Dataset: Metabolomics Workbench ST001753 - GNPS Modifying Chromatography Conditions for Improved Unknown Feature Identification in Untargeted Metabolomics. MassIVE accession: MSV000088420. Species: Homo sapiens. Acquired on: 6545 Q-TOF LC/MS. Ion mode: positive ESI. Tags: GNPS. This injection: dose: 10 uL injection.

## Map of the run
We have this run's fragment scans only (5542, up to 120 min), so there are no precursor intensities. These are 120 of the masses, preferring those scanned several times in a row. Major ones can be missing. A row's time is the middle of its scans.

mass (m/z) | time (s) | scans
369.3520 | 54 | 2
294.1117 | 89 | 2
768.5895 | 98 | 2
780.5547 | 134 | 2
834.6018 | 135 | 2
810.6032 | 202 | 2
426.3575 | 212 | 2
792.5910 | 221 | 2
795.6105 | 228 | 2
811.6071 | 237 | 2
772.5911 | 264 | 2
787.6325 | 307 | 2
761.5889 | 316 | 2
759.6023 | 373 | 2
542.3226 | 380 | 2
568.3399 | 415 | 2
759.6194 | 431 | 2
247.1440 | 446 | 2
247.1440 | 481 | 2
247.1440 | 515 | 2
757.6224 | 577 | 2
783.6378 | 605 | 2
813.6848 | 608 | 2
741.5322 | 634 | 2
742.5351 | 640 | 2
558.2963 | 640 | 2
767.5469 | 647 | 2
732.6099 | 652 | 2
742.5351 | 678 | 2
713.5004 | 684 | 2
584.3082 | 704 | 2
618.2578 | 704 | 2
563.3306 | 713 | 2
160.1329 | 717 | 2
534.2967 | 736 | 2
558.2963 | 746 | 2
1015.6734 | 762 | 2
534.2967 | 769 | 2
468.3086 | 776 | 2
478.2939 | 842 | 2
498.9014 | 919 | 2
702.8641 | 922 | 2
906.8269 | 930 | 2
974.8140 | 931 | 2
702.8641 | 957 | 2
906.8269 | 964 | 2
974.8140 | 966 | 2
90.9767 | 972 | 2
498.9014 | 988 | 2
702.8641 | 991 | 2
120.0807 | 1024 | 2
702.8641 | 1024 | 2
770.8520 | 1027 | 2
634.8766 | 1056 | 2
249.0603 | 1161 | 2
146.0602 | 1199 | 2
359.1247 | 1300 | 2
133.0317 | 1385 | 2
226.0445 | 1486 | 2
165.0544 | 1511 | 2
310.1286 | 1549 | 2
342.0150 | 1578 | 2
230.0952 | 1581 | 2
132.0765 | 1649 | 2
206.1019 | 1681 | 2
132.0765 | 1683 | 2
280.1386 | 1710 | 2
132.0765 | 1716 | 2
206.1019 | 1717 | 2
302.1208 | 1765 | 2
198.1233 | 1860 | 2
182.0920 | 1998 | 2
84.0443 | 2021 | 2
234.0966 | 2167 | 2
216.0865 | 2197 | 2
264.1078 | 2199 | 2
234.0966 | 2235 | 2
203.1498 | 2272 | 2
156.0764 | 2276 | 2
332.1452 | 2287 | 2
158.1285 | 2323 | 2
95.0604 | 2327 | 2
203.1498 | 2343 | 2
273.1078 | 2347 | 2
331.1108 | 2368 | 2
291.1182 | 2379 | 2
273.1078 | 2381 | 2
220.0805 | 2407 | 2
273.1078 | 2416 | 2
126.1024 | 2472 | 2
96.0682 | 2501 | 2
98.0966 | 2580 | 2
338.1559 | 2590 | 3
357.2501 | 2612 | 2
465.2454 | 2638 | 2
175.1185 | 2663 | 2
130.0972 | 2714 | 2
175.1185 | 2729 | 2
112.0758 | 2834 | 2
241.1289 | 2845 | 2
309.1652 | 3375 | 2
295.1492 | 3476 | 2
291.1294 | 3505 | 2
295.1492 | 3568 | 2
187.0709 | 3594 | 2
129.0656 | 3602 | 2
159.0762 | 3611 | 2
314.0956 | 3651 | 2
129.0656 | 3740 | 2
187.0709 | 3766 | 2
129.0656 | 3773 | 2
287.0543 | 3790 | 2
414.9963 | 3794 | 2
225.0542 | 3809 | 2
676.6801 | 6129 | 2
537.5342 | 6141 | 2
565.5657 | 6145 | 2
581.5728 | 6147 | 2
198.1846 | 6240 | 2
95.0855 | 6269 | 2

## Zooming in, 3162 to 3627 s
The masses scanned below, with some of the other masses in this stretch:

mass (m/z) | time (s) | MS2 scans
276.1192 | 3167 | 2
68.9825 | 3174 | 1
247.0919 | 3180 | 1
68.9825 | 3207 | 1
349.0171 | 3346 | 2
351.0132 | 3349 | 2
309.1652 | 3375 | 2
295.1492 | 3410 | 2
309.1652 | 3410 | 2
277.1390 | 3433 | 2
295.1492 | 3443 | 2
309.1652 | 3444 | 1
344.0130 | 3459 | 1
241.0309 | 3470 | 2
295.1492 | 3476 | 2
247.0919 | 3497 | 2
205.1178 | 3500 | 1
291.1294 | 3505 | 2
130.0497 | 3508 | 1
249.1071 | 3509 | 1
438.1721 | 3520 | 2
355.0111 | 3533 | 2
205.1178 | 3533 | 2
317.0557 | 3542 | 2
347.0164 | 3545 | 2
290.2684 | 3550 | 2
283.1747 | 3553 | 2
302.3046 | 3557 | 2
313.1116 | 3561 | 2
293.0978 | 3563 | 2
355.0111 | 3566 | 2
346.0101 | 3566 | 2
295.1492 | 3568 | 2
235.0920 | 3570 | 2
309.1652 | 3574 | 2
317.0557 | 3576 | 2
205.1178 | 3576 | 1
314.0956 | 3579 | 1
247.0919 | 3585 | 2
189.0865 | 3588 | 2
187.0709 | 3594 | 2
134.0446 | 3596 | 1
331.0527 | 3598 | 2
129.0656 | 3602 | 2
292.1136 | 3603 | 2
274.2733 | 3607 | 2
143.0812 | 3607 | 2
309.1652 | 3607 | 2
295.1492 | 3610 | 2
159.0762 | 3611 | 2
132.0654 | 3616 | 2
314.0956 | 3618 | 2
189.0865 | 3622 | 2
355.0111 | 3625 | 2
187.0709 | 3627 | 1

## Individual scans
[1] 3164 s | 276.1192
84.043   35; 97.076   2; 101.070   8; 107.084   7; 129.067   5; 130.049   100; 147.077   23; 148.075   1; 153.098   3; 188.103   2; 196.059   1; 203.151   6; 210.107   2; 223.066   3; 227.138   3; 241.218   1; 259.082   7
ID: Assigned product ions: 130.049 C5H8NO3+, 84.043 C4H6NO+. Composition C10H18N3O6+; not identified further. Likely class: Carboxylic acids and derivatives.

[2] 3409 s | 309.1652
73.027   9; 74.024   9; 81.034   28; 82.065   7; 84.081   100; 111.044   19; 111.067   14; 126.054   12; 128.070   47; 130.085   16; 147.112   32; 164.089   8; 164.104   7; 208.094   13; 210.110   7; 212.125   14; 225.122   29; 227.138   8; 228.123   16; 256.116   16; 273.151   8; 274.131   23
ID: Fragment formulas: 225.122 C11H17N2O3+, 147.112 C6H15N2O2+, 128.070 C6H10NO2+, 111.044 C6H7O2+, 84.081 C5H10N+, 81.034 C5H5O+. Likely formula C12H24N2O7 ([M+H]+, ion C12H25N2O7+). Likely class: Carboxylic acids and derivatives.
Ranked candidates for C12H24N2O7 [M+H]+:
fructosyl-lysine, NC(CCCCNCC(=O)C(O)C(O)C(O)CO)C(=O)O (0.35)
NC(CCCCNC(C=O)C(O)C(O)C(O)CO)C(=O)O (0.09)
NC(CCCCNC1OC(CO)C(O)C(O)C1O)C(=O)O (0.07)
NC(CCCCNC1(CO)OC(CO)C(O)C1O)C(=O)O (0.03)
Glucoselysine, NC(CCCCNC1C(O)OC(CO)C(O)C1O)C(=O)O (0.03)
not listed (0.43)

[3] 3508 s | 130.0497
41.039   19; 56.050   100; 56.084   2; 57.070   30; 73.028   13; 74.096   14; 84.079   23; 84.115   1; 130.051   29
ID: Composition C5H8NO3+; not identified further. Likely class: Carboxylic acids and derivatives. May be an in-source fragment.

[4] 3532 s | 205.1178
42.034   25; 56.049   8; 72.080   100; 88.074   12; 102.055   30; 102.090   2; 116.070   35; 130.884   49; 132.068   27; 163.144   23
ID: Fragment formulas: 116.070 C5H10NO2+, 102.055 C4H8NO2+, 72.080 C4H10N+, 42.034 C2H4N+. Best ion formula, uncertain: C8H17N2O4+. Likely class: Carboxylic acids and derivatives.
Ranked candidates for C8H16N2O4 [M+H]+:
2-[carboxymethyl-[2-(dimethylamino)ethyl]amino]acetic acid, CN(C)CCN(CC(=O)O)CC(=O)O (0.14)
not listed (0.86)

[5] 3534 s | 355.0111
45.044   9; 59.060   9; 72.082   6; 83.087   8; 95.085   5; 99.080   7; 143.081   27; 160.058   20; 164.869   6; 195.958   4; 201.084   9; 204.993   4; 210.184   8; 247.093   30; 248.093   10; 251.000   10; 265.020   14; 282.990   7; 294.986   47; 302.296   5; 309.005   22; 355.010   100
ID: Precursor loses CH2O2 to 309.005. Small ions: 83.087 C6H11+, 72.082 C4H10N+, 59.060 C2H7N2+.

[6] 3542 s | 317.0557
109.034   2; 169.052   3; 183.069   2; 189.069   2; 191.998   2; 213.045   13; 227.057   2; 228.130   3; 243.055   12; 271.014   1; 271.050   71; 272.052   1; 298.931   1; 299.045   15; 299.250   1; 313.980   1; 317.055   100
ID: Tentative formulas, best first: C12H15Cl2N4O2+, score 0.26; C13H14N2NaO4S+, score 0.19. Precursor loses H2O to 299.045, CH2O2 to 271.050, C2H2O3 to 243.055.

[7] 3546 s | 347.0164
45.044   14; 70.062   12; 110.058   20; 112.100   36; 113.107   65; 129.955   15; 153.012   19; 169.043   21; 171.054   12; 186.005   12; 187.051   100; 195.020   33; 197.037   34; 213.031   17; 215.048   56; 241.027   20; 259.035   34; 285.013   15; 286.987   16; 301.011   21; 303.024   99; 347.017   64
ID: Best ion formula, uncertain: C12H7ClF3N4O3+. A better scan would help confirm this.
Ranked candidates for C12H6ClF3N4O3 [M+H]+:
O=C(O)c1cnn(-c2nc3cc(OC(F)(F)F)c(Cl)cc3[nH]2)c1 (0.19)
not listed (0.81)

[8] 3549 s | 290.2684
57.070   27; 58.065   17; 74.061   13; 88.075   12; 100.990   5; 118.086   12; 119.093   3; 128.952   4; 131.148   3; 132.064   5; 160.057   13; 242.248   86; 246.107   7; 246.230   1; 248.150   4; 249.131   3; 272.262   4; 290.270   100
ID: Fragment formulas: 242.248 C15H32NO+, 74.061 C3H8NO+, 58.065 C3H8N+, 57.070 C4H9+. [M+H]+ of C16H35NO3; a weak lead is N,N-bis(2-hydroxyethyl)dodecan-1-amine oxide, CCCCCCCCCCCC[N+]([O-])(CCO)CCO or something close to it. Likely class: Organonitrogen compounds.

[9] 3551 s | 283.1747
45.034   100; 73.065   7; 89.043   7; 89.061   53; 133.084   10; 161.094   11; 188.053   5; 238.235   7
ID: Assigned product ions: 89.061 C4H9O2+, 73.065 C4H9O+, 45.034 C2H5O+. [M+H]+ of C12H26O7; best candidate, uncertain: Hexaethylene glycol, OCCOCCOCCOCCOCCOCCO. Likely class: Organooxygen compounds.
Ranked candidates for C12H26O7 [M+H]+:
Hexaethylene glycol, OCCOCCOCCOCCOCCOCCO (0.68)
not listed (0.32)

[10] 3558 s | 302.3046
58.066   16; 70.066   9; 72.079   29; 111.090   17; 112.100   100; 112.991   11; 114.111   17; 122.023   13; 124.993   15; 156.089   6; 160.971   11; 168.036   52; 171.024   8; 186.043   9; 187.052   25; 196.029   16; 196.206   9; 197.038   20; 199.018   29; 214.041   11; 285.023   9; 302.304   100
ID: Fragment formulas: 70.066 C4H8N+, 58.066 C3H8N+. Best ion formula, uncertain: C18H40NO2+. Some main peaks are unassigned, so the spectrum may be mixed.

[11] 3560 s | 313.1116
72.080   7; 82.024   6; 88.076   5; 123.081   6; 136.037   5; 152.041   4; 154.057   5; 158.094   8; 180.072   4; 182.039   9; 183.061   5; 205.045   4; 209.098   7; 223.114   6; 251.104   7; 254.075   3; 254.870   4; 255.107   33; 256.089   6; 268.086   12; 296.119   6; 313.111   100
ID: Fragment formulas: 256.089 C8H15N3NaO5+, 182.039 C3H8N3O6+, 158.094 C9H13NNa+, 72.080 C4H10N+. Best ion formula, uncertain: C10H18N4NaO6+.
Ranked candidates for C10H18N4O6 [M+Na]+:
NC(=O)CN(CCN(CC(N)=O)CC(=O)O)CC(=O)O (0.14)
not listed (0.86)

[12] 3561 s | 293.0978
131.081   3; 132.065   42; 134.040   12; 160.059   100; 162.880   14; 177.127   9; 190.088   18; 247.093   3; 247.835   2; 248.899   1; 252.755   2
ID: Assigned ions: 160.059 C6H10NO4+, 132.065 C5H10NO3+. Likely EDTA, O=C(O)CN(CCN(CC(=O)O)CC(=O)O)CC(=O)O or a close isomer (C10H16N2O8, [M+H]+). Likely class: Carboxylic acids and derivatives.
Ranked candidates for C10H16N2O8 [M+H]+:
EDTA, O=C(O)CN(CCN(CC(=O)O)CC(=O)O)CC(=O)O (0.46)
not listed (0.54)

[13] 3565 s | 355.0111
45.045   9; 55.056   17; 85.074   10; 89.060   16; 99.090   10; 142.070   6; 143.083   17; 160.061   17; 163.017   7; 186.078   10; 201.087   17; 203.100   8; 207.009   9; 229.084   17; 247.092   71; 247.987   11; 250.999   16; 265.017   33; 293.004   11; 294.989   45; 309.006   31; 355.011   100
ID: Best ion formula, uncertain: C14H16BrN2O2S+. A better scan would help confirm this.

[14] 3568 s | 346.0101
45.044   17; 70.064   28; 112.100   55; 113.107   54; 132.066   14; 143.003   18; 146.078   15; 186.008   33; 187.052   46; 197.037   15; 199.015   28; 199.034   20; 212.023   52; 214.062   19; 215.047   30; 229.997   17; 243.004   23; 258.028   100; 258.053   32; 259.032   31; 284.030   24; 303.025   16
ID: Small ions: 132.066 C5H10NO3+, 113.107 C6H13N2+, 70.064 C4H8N+. Possible markers: 70.064 (proline immonium).

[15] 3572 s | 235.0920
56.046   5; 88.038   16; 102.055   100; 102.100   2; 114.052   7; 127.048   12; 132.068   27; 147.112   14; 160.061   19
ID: Peaks explained: 160.061 C6H10NO4+, 102.055 C4H8NO2+. [M+H]+ of C8H14N2O6; best candidate, uncertain: Ethylenediaminetriacetic acid, O=C(O)CNCCN(CC(=O)O)CC(=O)O. Likely class: Carboxylic acids and derivatives.
Ranked candidates for C8H14N2O6 [M+H]+:
Ethylenediaminetriacetic acid, O=C(O)CNCCN(CC(=O)O)CC(=O)O (0.68)
not listed (0.32)

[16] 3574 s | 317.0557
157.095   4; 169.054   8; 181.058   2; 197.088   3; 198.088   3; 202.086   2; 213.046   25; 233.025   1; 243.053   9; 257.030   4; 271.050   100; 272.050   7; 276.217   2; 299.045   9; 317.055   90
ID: Tentative formulas, best first: C13H14N2NaO4S+, score 0.13. Precursor loses CH2O2 to 271.050.

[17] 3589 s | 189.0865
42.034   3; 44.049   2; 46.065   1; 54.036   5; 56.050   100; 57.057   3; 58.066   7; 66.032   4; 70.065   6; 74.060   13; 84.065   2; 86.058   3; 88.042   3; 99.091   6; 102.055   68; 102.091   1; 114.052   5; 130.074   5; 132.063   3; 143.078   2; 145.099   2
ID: Likely formula C7H12N2O4 ([M+H]+, ion C7H13N2O4+). Likely class: Carboxylic acids and derivatives.
Ranked candidates for C7H12N2O4 [M+H]+:
2-[3-(carboxymethyl)imidazolidin-1-yl]acetic acid, O=C(O)CN1CCN(CC(=O)O)C1 (0.14)
not listed (0.86)

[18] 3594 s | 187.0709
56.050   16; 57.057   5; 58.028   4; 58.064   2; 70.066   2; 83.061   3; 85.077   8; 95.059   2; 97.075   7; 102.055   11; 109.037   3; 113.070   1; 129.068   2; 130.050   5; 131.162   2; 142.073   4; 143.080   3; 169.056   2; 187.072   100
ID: Fragment formulas: 130.050 C5H8NO3+, 102.055 C4H8NO2+, 97.075 C5H9N2+, 85.077 C4H9N2+, 58.028 C2H4NO+, 56.050 C3H6N+. Likely formula C7H10N2O4 ([M+H]+, ion C7H11N2O4+).
Ranked candidates for C7H10N2O4 [M+H]+:
2-[1-(carboxymethyl)-4,5-dihydroimidazol-2-yl]acetic acid, O=C(O)CC1=NCCN1CC(=O)O (0.07)
CC1NC(=O)COC(=O)CNC1=O (in silico) (0.03)
not listed (0.90)

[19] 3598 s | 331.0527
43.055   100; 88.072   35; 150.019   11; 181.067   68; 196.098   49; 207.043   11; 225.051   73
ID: Likely EDTA, O=C(O)CN(CCN(CC(=O)O)CC(=O)O)CC(=O)O (C10H16N2O8, [M+K]+). Another ion of the same compound would help confirm this.

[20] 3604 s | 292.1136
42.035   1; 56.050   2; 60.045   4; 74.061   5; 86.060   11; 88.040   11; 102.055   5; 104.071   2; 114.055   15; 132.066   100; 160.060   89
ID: Fragments: 160.060 C6H10NO4+, 132.066 C5H10NO3+, 114.055 C5H8NO2+, 88.040 C3H6NO2+. [M+H]+ of C10H17N3O7; best candidate, uncertain: NC(=O)CN(CCN(CC(=O)O)CC(=O)O)CC(=O)O. Likely class: Carboxylic acids and derivatives.
Ranked candidates for C10H17N3O7 [M+H]+:
NC(=O)CN(CCN(CC(=O)O)CC(=O)O)CC(=O)O (0.69)
not listed (0.31)

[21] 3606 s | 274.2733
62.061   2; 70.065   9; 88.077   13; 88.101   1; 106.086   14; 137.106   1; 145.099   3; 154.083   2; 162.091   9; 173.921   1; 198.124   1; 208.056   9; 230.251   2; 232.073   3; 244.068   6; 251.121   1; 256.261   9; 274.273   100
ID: Peaks explained: 106.086 C4H12NO2+, 70.065 C4H8N+, 62.061 C2H8NO+. Likely formula C16H35NO2 ([M+H]+, ion C16H36NO2+).

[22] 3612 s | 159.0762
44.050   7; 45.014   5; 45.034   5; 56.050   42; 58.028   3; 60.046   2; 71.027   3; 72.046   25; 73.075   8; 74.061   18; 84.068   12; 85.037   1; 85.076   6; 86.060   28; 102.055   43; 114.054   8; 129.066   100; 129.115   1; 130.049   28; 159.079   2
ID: Peaks explained: 129.066 C5H9N2O2+, 102.055 C4H8NO2+, 56.050 C3H6N+. Likely formula C6H10N2O3 ([M+H]+, ion C6H11N2O3+).

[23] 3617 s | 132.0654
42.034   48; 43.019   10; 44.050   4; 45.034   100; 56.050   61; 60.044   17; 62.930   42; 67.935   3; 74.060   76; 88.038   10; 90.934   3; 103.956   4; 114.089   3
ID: Fragments: 74.060 C3H8NO+, 60.044 C2H6NO+, 56.050 C3H6N+, 45.034 C2H5O+, 43.019 C2H3O+, 42.034 C2H4N+. Likely formula C5H9NO3 ([M+H]+, ion C5H10NO3+).
Ranked candidates for C5H9NO3 [M+H]+:
3-(2-hydroxyethyl)-1,3-oxazolidin-5-one, O=C1CN(CCO)CO1 (0.06)
2-(1,3-oxazolidin-3-yl)acetic acid, O=C(O)CN1CCOC1 (0.06)
not listed (0.88)

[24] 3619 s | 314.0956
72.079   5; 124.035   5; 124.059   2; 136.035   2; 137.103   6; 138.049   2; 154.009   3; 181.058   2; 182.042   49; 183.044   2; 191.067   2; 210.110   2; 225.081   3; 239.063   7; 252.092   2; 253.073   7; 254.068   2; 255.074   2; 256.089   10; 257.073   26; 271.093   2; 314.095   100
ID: Assigned product ions: 257.073 C8H14N2NaO6+, 256.089 C8H15N3NaO5+, 239.063 C8H12N2NaO5+, 182.042 C6H9NNaO4+, 181.058 C6H10N2NaO3+, 124.059 C3H10NO4+. [M+Na]+ of C10H17N3O7; best candidate, uncertain: NC(=O)CN(CCN(CC(=O)O)CC(=O)O)CC(=O)O. Likely class: Carboxylic acids and derivatives.
Ranked candidates for C10H17N3O7 [M+Na]+:
NC(=O)CN(CCN(CC(=O)O)CC(=O)O)CC(=O)O (0.53)
O=C(O)CNC(=O)CNCCN(CC(=O)O)CC(=O)O (in silico) (0.04)
not listed (0.43)

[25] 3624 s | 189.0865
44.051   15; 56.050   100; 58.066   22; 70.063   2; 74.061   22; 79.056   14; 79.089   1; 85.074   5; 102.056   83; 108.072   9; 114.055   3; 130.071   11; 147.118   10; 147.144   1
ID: Assigned ions: 102.056 C4H8NO2+, 74.061 C3H8NO+, 58.066 C3H8N+, 56.050 C3H6N+, 44.051 C2H6N+. Likely formula C7H12N2O4 ([M+H]+, ion C7H13N2O4+). Likely class: Carboxylic acids and derivatives.
Ranked candidates for C7H12N2O4 [M+H]+:
2-[3-(carboxymethyl)imidazolidin-1-yl]acetic acid, O=C(O)CN1CCN(CC(=O)O)C1 (0.14)
not listed (0.86)

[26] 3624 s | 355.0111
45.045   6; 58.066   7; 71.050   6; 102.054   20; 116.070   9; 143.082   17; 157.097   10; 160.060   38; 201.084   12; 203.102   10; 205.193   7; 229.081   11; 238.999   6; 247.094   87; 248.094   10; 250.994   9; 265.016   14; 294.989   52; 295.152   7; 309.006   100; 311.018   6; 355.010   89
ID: Precursor loses CH2O2 to 309.006, C2H4O2 to 294.989. Small ions: 116.070 C5H10NO2+, 102.054 C4H8NO2+, 58.066 C3H8N+.

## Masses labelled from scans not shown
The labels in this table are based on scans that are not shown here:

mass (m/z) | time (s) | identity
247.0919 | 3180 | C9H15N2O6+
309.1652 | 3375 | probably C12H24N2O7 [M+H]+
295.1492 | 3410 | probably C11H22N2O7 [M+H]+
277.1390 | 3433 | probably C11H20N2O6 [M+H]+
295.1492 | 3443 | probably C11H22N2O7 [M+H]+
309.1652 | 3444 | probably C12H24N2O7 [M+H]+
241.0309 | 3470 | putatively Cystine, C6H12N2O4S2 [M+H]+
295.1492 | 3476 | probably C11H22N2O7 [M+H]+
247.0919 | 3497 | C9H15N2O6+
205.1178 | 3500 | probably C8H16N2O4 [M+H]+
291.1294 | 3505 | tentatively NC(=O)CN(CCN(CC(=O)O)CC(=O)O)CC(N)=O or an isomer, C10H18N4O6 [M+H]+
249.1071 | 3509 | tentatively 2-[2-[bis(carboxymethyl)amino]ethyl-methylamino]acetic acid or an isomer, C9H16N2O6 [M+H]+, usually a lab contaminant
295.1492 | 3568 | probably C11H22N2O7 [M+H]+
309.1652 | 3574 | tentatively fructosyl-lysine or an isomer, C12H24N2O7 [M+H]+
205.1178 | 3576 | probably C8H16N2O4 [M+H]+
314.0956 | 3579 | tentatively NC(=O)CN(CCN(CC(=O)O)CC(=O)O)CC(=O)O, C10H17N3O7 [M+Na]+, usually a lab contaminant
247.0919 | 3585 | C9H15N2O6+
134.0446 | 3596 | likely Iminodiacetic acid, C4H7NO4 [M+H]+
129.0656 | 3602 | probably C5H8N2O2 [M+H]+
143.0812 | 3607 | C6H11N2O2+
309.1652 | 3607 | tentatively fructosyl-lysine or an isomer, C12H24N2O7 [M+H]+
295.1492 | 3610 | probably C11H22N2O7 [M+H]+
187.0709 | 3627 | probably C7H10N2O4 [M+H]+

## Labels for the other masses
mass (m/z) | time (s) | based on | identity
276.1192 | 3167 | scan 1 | C10H18N3O6+
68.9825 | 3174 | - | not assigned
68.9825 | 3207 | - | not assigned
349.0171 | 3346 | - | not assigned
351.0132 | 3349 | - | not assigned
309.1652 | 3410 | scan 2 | probably C12H24N2O7 [M+H]+
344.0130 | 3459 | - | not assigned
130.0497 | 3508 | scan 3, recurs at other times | C5H8NO3+ (perhaps background, or a peak's tail)
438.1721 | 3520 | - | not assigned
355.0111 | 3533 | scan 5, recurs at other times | not assigned (perhaps background, or a peak's tail)
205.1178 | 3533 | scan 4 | tentatively C8H17N2O4+
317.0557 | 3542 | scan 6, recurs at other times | not assigned (perhaps background, or a peak's tail)
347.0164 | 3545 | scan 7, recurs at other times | tentatively C12H7ClF3N4O3+ (perhaps background, or a peak's tail)
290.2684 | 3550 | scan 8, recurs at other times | tentatively N,N-bis(2-hydroxyethyl)dodecan-1-amine oxide or an isomer, C16H35NO3 [M+H]+, usually a lab contaminant (perhaps background, or a peak's tail)
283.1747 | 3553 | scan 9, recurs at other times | tentatively Hexaethylene glycol, C12H26O7 [M+H]+, usually a lab contaminant (perhaps background, or a peak's tail)
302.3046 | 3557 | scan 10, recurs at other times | tentatively C18H40NO2+ (the spectrum may be mixed) (perhaps background, or a peak's tail)
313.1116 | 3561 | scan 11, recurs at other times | tentatively C10H18N4NaO6+ (perhaps background, or a peak's tail)
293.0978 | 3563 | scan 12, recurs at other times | likely EDTA or an isomer, C10H16N2O8 [M+H]+, usually a lab contaminant (perhaps background, or a peak's tail)
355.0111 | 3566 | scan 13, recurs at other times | tentatively C14H16BrN2O2S+ (perhaps background, or a peak's tail)
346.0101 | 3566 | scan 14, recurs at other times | not assigned (perhaps background, or a peak's tail)
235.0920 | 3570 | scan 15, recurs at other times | tentatively Ethylenediaminetriacetic acid, C8H14N2O6 [M+H]+ (perhaps background, or a peak's tail)
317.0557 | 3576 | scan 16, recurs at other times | not assigned (perhaps background, or a peak's tail)
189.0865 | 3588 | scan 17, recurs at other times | probably C7H12N2O4 [M+H]+ (perhaps background, or a peak's tail)
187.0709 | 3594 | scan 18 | probably C7H10N2O4 [M+H]+
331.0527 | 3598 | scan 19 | likely EDTA, C10H16N2O8 [M+K]+, usually a lab contaminant
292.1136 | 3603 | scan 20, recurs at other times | tentatively NC(=O)CN(CCN(CC(=O)O)CC(=O)O)CC(=O)O, C10H17N3O7 [M+H]+, usually a lab contaminant (perhaps background, or a peak's tail)
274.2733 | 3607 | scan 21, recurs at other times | probably C16H35NO2 [M+H]+ (perhaps background, or a peak's tail)
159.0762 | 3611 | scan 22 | probably C6H10N2O3 [M+H]+
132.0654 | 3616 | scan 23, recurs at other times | probably C5H9NO3 [M+H]+ (perhaps background, or a peak's tail)
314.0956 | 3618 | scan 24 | tentatively NC(=O)CN(CCN(CC(=O)O)CC(=O)O)CC(=O)O, C10H17N3O7 [M+Na]+, usually a lab contaminant
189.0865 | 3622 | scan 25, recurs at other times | probably C7H12N2O4 [M+H]+ (perhaps background, or a peak's tail)
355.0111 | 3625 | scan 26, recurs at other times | not assigned (perhaps background, or a peak's tail)